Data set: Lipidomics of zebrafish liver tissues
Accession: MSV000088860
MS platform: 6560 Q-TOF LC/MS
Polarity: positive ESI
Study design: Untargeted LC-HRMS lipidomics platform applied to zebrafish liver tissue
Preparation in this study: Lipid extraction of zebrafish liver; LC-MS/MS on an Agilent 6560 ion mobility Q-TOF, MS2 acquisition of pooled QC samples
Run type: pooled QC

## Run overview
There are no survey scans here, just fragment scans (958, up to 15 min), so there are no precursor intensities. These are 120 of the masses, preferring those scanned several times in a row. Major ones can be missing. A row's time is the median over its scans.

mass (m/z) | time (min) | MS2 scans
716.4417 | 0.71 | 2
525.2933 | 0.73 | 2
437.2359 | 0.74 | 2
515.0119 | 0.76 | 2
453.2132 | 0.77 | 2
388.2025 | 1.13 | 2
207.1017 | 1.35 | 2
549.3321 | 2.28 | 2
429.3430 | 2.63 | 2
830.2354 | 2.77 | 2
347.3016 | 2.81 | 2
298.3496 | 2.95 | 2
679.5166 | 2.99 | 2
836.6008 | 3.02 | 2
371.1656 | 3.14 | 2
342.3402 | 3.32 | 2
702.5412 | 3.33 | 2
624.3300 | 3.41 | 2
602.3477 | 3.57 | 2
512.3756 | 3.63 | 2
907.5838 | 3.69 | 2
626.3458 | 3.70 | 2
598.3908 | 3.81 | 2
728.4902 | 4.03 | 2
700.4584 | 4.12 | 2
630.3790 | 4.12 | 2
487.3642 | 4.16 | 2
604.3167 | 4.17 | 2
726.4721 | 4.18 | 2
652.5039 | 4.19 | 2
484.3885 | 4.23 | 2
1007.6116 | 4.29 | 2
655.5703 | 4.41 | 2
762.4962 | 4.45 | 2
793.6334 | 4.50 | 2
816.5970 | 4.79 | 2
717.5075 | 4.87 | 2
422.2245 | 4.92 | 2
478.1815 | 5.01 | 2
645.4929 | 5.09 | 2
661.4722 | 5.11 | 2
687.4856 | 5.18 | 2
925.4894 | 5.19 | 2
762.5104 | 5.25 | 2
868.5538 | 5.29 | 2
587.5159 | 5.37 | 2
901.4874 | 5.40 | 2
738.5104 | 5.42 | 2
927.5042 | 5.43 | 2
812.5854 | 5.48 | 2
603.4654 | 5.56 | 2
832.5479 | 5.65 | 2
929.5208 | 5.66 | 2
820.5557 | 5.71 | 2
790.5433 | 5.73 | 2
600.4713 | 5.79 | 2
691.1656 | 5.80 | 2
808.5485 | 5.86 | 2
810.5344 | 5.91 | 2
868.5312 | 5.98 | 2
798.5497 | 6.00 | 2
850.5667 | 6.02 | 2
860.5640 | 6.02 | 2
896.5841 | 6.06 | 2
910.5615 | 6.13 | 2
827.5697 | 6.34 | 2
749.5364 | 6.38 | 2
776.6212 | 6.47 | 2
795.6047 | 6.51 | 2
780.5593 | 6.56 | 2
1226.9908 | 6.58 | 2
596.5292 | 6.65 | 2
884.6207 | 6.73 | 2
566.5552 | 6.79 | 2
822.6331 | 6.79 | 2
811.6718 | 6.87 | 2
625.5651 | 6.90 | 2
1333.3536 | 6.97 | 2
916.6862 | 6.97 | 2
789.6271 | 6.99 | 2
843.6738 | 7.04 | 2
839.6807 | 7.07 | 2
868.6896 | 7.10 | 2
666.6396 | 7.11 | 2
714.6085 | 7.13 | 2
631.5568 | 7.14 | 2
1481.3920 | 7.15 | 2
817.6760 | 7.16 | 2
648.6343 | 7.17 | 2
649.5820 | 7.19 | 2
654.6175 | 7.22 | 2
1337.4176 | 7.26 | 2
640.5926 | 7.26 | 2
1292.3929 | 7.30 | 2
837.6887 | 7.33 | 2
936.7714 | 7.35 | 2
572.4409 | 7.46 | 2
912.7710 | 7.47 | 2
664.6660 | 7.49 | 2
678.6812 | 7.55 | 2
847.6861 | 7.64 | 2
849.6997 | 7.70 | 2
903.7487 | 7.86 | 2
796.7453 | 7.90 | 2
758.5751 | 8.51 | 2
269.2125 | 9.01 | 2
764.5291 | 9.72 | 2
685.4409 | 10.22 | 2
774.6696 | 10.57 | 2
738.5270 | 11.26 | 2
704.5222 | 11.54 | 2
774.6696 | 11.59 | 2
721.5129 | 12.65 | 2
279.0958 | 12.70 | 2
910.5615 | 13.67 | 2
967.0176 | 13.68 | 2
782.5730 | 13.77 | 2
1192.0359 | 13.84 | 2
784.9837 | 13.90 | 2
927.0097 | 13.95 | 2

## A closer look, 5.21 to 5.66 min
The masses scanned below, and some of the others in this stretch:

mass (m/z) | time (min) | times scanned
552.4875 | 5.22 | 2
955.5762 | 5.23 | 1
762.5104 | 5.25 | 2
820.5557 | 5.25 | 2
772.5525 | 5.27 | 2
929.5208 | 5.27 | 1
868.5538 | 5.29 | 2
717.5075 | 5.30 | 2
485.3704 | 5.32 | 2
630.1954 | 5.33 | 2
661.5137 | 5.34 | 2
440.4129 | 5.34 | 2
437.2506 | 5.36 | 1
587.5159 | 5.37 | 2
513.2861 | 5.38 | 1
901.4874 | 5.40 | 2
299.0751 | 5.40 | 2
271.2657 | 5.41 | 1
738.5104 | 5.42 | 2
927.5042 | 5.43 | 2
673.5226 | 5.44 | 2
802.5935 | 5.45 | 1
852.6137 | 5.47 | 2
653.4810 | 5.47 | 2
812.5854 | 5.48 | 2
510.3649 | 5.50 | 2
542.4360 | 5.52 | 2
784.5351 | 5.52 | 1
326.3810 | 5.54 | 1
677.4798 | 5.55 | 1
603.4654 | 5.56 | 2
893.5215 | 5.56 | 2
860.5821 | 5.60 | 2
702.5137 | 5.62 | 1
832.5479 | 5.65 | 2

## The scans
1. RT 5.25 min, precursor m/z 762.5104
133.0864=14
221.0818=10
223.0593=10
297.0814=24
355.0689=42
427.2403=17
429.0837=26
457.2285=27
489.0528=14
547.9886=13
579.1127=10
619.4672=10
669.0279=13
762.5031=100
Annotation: By mass alone: 133.0864 C6H13O3+.

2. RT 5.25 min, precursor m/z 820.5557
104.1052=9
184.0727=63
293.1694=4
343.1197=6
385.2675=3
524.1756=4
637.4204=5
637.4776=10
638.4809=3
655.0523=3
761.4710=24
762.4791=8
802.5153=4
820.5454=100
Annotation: Tentatively the lipid PC 38:7;O (C46H78NO9P, [M+H]+).
Peak assignments: m/z 184.0727 C5H15NO4P+ | m/z 637.4204 C36H62O7P+ | m/z 761.4710 C43H70O9P+ | m/z 762.4791 C43H71O9P+• | m/z 820.5454 precursor

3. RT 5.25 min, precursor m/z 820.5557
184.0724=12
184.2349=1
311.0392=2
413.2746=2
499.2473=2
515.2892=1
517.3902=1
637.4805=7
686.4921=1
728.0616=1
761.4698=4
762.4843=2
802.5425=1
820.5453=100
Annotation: C46H79NO9P+; most likely C46H78NO9P as [M+H]+. No structure assigned.
Peak assignments: m/z 184.0724 C5H15NO4P+ | m/z 499.2473 C25H40O8P+ | m/z 515.2892 C30H44O5P+ | m/z 517.3902 C32H53O5+ | m/z 686.4921 C41H69NO5P+ | m/z 761.4698 C43H70O9P+ | m/z 762.4843 C43H71O9P+• | m/z 802.5425 C46H77NO8P+ | m/z 820.5453 precursor

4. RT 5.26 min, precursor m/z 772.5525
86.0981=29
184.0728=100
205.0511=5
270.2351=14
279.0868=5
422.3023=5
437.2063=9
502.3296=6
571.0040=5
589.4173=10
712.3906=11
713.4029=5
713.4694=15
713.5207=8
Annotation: C42H79NO9P+; most likely C42H78NO9P as [M+H]+. No structure assigned.
Peak assignments: m/z 184.0728 C5H15NO4P+ | m/z 279.0868 C14H15O6+ | m/z 502.3296 C26H49NO6P+

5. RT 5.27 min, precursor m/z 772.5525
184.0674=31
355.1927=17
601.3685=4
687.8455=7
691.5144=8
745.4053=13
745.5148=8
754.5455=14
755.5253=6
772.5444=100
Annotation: Ion formula probably C42H79NO9P+.

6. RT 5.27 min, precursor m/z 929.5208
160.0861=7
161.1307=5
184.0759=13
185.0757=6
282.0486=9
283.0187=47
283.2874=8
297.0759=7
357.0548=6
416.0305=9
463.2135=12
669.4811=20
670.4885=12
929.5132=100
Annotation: Probably PI 40:8, C49H79O13P, as [M+Na]+.
Peak assignments: m/z 283.0187 C6H13NaO9P+ | m/z 297.0759 C17H13O5+ | m/z 929.5132 precursor

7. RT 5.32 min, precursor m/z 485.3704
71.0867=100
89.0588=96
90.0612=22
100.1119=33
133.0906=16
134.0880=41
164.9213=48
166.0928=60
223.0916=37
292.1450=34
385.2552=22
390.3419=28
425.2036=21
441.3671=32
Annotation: By mass alone: 100.1119 C6H14N+, 89.0588 C4H9O2+.

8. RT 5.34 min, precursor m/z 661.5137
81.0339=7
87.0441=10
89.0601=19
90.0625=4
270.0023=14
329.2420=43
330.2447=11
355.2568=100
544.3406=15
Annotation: By mass alone: 89.0601 C4H9O2+, 87.0441 C4H7O2+, 81.0339 C5H5O+.

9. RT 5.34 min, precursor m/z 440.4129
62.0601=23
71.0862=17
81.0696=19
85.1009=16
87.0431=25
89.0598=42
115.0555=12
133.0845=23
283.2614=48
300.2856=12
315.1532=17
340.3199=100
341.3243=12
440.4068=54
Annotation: C27H54NO3+; most likely C27H53NO3 as [M+H]+. No structure assigned.
Structure candidates for C27H53NO3 [M+H]+, most likely first: CCCCCCCCCCCCCCCC(=O)OCCN1C(C)(C)CC(O)CC1(C)C (in silico) (0.13) | something else (0.87)
Peak assignments: m/z 62.0601 C2H8NO+ | m/z 71.0862 C5H11+ | m/z 81.0696 C6H9+ | m/z 85.1009 C6H13+ | m/z 87.0431 C4H7O2+ | m/z 283.2614 C18H35O2+ | m/z 340.3199 C21H42NO2+ | m/z 440.4068 precursor

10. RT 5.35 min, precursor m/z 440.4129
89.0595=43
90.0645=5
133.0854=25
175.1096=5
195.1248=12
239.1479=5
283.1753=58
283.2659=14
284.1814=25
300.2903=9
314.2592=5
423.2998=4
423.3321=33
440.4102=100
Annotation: Ion formula probably C27H54NO3+. A better scan would help confirm this.

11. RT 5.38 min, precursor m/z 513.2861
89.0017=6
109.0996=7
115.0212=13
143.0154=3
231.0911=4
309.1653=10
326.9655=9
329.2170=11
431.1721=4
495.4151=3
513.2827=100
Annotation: Ion formula probably C28H42NaO7+. Another ion of the same compound would help confirm this.

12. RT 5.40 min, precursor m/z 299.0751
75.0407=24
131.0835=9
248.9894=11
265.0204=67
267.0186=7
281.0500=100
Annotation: Likely siloxane background ion. A better scan would help confirm this.

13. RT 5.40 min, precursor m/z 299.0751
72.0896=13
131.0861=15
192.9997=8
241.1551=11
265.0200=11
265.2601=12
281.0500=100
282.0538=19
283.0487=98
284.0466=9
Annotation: Likely siloxane background ion.

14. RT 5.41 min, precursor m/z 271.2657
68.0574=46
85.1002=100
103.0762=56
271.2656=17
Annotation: C17H35O2+; most likely C17H34O2 as [M+H]+. No structure assigned. Likely class: Fatty Acyls.
Structure candidates for C17H34O2 [M+H]+, most likely first: Methyl hexadecanoate, CCCCCCCCCCCCCCCC(=O)OC (0.26) | Ethyl pentadecanoate, CCCCCCCCCCCCCCC(=O)OCC (0.13) | 12-Methyltetradecyl acetate, CCC(C)CCCCCCCCCCCOC(C)=O (0.07) | something else (0.54)
Peak assignments: m/z 85.1002 C6H13+ | m/z 103.0762 C5H11O2+ | m/z 271.2656 precursor

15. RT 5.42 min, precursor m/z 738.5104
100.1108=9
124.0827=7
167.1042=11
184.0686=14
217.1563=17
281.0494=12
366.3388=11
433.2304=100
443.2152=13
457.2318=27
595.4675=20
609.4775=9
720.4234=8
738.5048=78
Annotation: Ion formula probably C41H73NO8P+. A better scan would help confirm this.

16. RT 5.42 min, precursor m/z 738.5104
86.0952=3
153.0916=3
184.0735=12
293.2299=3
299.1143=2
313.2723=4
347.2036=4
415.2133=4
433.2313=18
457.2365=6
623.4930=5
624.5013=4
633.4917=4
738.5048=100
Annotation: Ion formula probably C41H73NO8P+. A better scan would help confirm this.
Peak assignments: m/z 153.0916 C9H13O2+ | m/z 184.0735 C5H15NO4P+ | m/z 313.2723 C19H37O3+ | m/z 415.2133 C20H34NO6P+• | m/z 457.2365 C23H38O7P+ | m/z 623.4930 C40H65NO4+• | m/z 624.5013 C40H66NO4+ | m/z 738.5048 precursor

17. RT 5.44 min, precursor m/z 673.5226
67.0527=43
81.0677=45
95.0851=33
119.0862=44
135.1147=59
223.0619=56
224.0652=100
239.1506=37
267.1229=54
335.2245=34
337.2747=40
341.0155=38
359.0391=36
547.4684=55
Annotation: By mass alone: 119.0862 C9H11+, 95.0851 C7H11+.

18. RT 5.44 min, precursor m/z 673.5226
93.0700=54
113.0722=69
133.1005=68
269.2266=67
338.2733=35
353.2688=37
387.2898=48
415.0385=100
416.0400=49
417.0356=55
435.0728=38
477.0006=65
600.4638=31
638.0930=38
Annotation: By mass alone: 133.1005 C10H13+, 93.0700 C7H9+.

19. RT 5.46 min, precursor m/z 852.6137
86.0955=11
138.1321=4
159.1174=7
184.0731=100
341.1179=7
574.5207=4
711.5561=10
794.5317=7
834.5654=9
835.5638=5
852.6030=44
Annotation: By mass alone: 159.1174 C12H15+, 86.0955 C5H12N+.

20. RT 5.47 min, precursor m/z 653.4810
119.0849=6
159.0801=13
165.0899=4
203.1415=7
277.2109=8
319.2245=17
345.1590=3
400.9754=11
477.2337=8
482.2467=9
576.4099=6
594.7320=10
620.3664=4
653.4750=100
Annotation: Ion formula probably C39H66NaO6+. Another ion of the same compound would help confirm this.

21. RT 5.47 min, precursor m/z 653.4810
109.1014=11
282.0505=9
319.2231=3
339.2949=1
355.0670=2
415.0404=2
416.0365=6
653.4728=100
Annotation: Ion formula probably C39H66NaO6+. Another ion of the same compound would help confirm this.

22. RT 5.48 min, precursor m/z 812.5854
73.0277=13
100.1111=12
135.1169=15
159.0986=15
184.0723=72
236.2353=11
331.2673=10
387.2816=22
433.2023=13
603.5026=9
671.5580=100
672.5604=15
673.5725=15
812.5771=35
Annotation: Ion formula probably C45H83NO9P+.
Peak assignments: m/z 73.0277 C3H5O2+ | m/z 100.1111 C6H14N+ | m/z 135.1169 C10H15+ | m/z 184.0723 C5H15NO4P+ | m/z 671.5580 C43H75O5+ | m/z 673.5725 C43H77O5+ | m/z 812.5771 precursor

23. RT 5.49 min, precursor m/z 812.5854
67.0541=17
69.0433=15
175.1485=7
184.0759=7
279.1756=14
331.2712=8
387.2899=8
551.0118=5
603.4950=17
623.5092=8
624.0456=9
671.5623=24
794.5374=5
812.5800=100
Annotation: Ion formula probably C45H83NO9P+.
Peak assignments: m/z 67.0541 C5H7+ | m/z 175.1485 C13H19+ | m/z 184.0759 C12H10NO+ | m/z 279.1756 C20H23O+ | m/z 387.2899 C25H39O3+ | m/z 603.4950 C38H67O5+ | m/z 671.5623 C43H75O5+ | m/z 812.5800 precursor

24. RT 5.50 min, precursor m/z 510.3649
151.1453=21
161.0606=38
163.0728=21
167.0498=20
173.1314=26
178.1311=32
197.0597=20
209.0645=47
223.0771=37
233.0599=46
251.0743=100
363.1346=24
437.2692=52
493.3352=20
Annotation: Neutral losses: NH3 to 493.3352.

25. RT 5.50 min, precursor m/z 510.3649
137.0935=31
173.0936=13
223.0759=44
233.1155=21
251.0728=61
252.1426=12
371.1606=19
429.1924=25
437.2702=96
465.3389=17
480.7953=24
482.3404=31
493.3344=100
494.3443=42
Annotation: Neutral losses: NH3 to 493.3344, CH3NO to 465.3389. Candidate ion formulas, none certain: C29H52NO4S+ 0.65. Assuming C29H52NO4S+: assigned product ions: 493.3344 C29H49O4S+, 465.3389 C28H49O3S+, 437.2702 C25H41O4S+, 252.1426 C14H22NOS+, 251.0728 C13H15O3S+, 233.1155 C14H17O3+.

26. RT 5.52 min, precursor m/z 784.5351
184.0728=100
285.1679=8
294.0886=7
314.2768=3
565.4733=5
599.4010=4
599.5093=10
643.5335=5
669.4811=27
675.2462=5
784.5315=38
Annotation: Ion formula probably C46H75NO7P+. Another ion of the same compound would help confirm this.
Peak assignments: m/z 184.0728 C5H15NO4P+ | m/z 294.0886 C14H17NO4P+ | m/z 784.5315 precursor

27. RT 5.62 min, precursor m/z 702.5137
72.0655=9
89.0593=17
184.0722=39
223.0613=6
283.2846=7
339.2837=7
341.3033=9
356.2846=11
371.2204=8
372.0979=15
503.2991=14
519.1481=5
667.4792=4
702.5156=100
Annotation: PC 30:2, C38H72NO8P, [M+H]+; phosphatidylcholine by its class-specific fragments.
Peak assignments: m/z 184.0722 C5H15NO4P+ | m/z 223.0613 C11H11O5+ | m/z 341.3033 C21H41O3+ | m/z 503.2991 C25H46NO7P+•

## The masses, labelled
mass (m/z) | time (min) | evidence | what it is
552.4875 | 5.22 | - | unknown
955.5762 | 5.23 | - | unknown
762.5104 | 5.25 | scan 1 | unknown
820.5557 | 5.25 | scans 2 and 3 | tentatively PC 38:7;O, C46H78NO9P [M+H]+
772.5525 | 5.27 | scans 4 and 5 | probably C42H78NO9P [M+H]+
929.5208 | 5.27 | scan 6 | likely PI 40:8, C49H79O13P [M+Na]+
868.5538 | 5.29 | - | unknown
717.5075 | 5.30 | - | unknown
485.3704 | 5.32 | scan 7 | unknown
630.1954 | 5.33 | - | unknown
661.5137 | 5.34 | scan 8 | unknown
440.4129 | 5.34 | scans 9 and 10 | probably C27H53NO3 [M+H]+
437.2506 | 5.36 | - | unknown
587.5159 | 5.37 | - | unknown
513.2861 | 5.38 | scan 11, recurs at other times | tentatively C28H42NaO7+ (perhaps background, or a peak's tail)
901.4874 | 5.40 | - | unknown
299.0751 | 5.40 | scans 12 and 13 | probably a siloxane background ion
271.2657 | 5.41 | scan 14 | probably C17H34O2 [M+H]+
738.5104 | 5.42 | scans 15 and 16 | tentatively C41H73NO8P+
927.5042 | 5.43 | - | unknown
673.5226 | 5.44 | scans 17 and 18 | unknown
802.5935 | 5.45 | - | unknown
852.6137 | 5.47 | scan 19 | unknown
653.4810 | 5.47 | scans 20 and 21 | tentatively C39H66NaO6+
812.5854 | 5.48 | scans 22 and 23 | tentatively C45H83NO9P+
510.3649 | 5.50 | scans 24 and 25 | unknown
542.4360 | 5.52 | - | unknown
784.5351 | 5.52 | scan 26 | tentatively C46H75NO7P+
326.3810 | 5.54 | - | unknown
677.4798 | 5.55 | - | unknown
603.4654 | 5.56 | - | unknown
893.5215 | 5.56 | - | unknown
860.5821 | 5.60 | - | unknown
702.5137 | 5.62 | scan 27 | PC 30:2, C38H72NO8P [M+H]+
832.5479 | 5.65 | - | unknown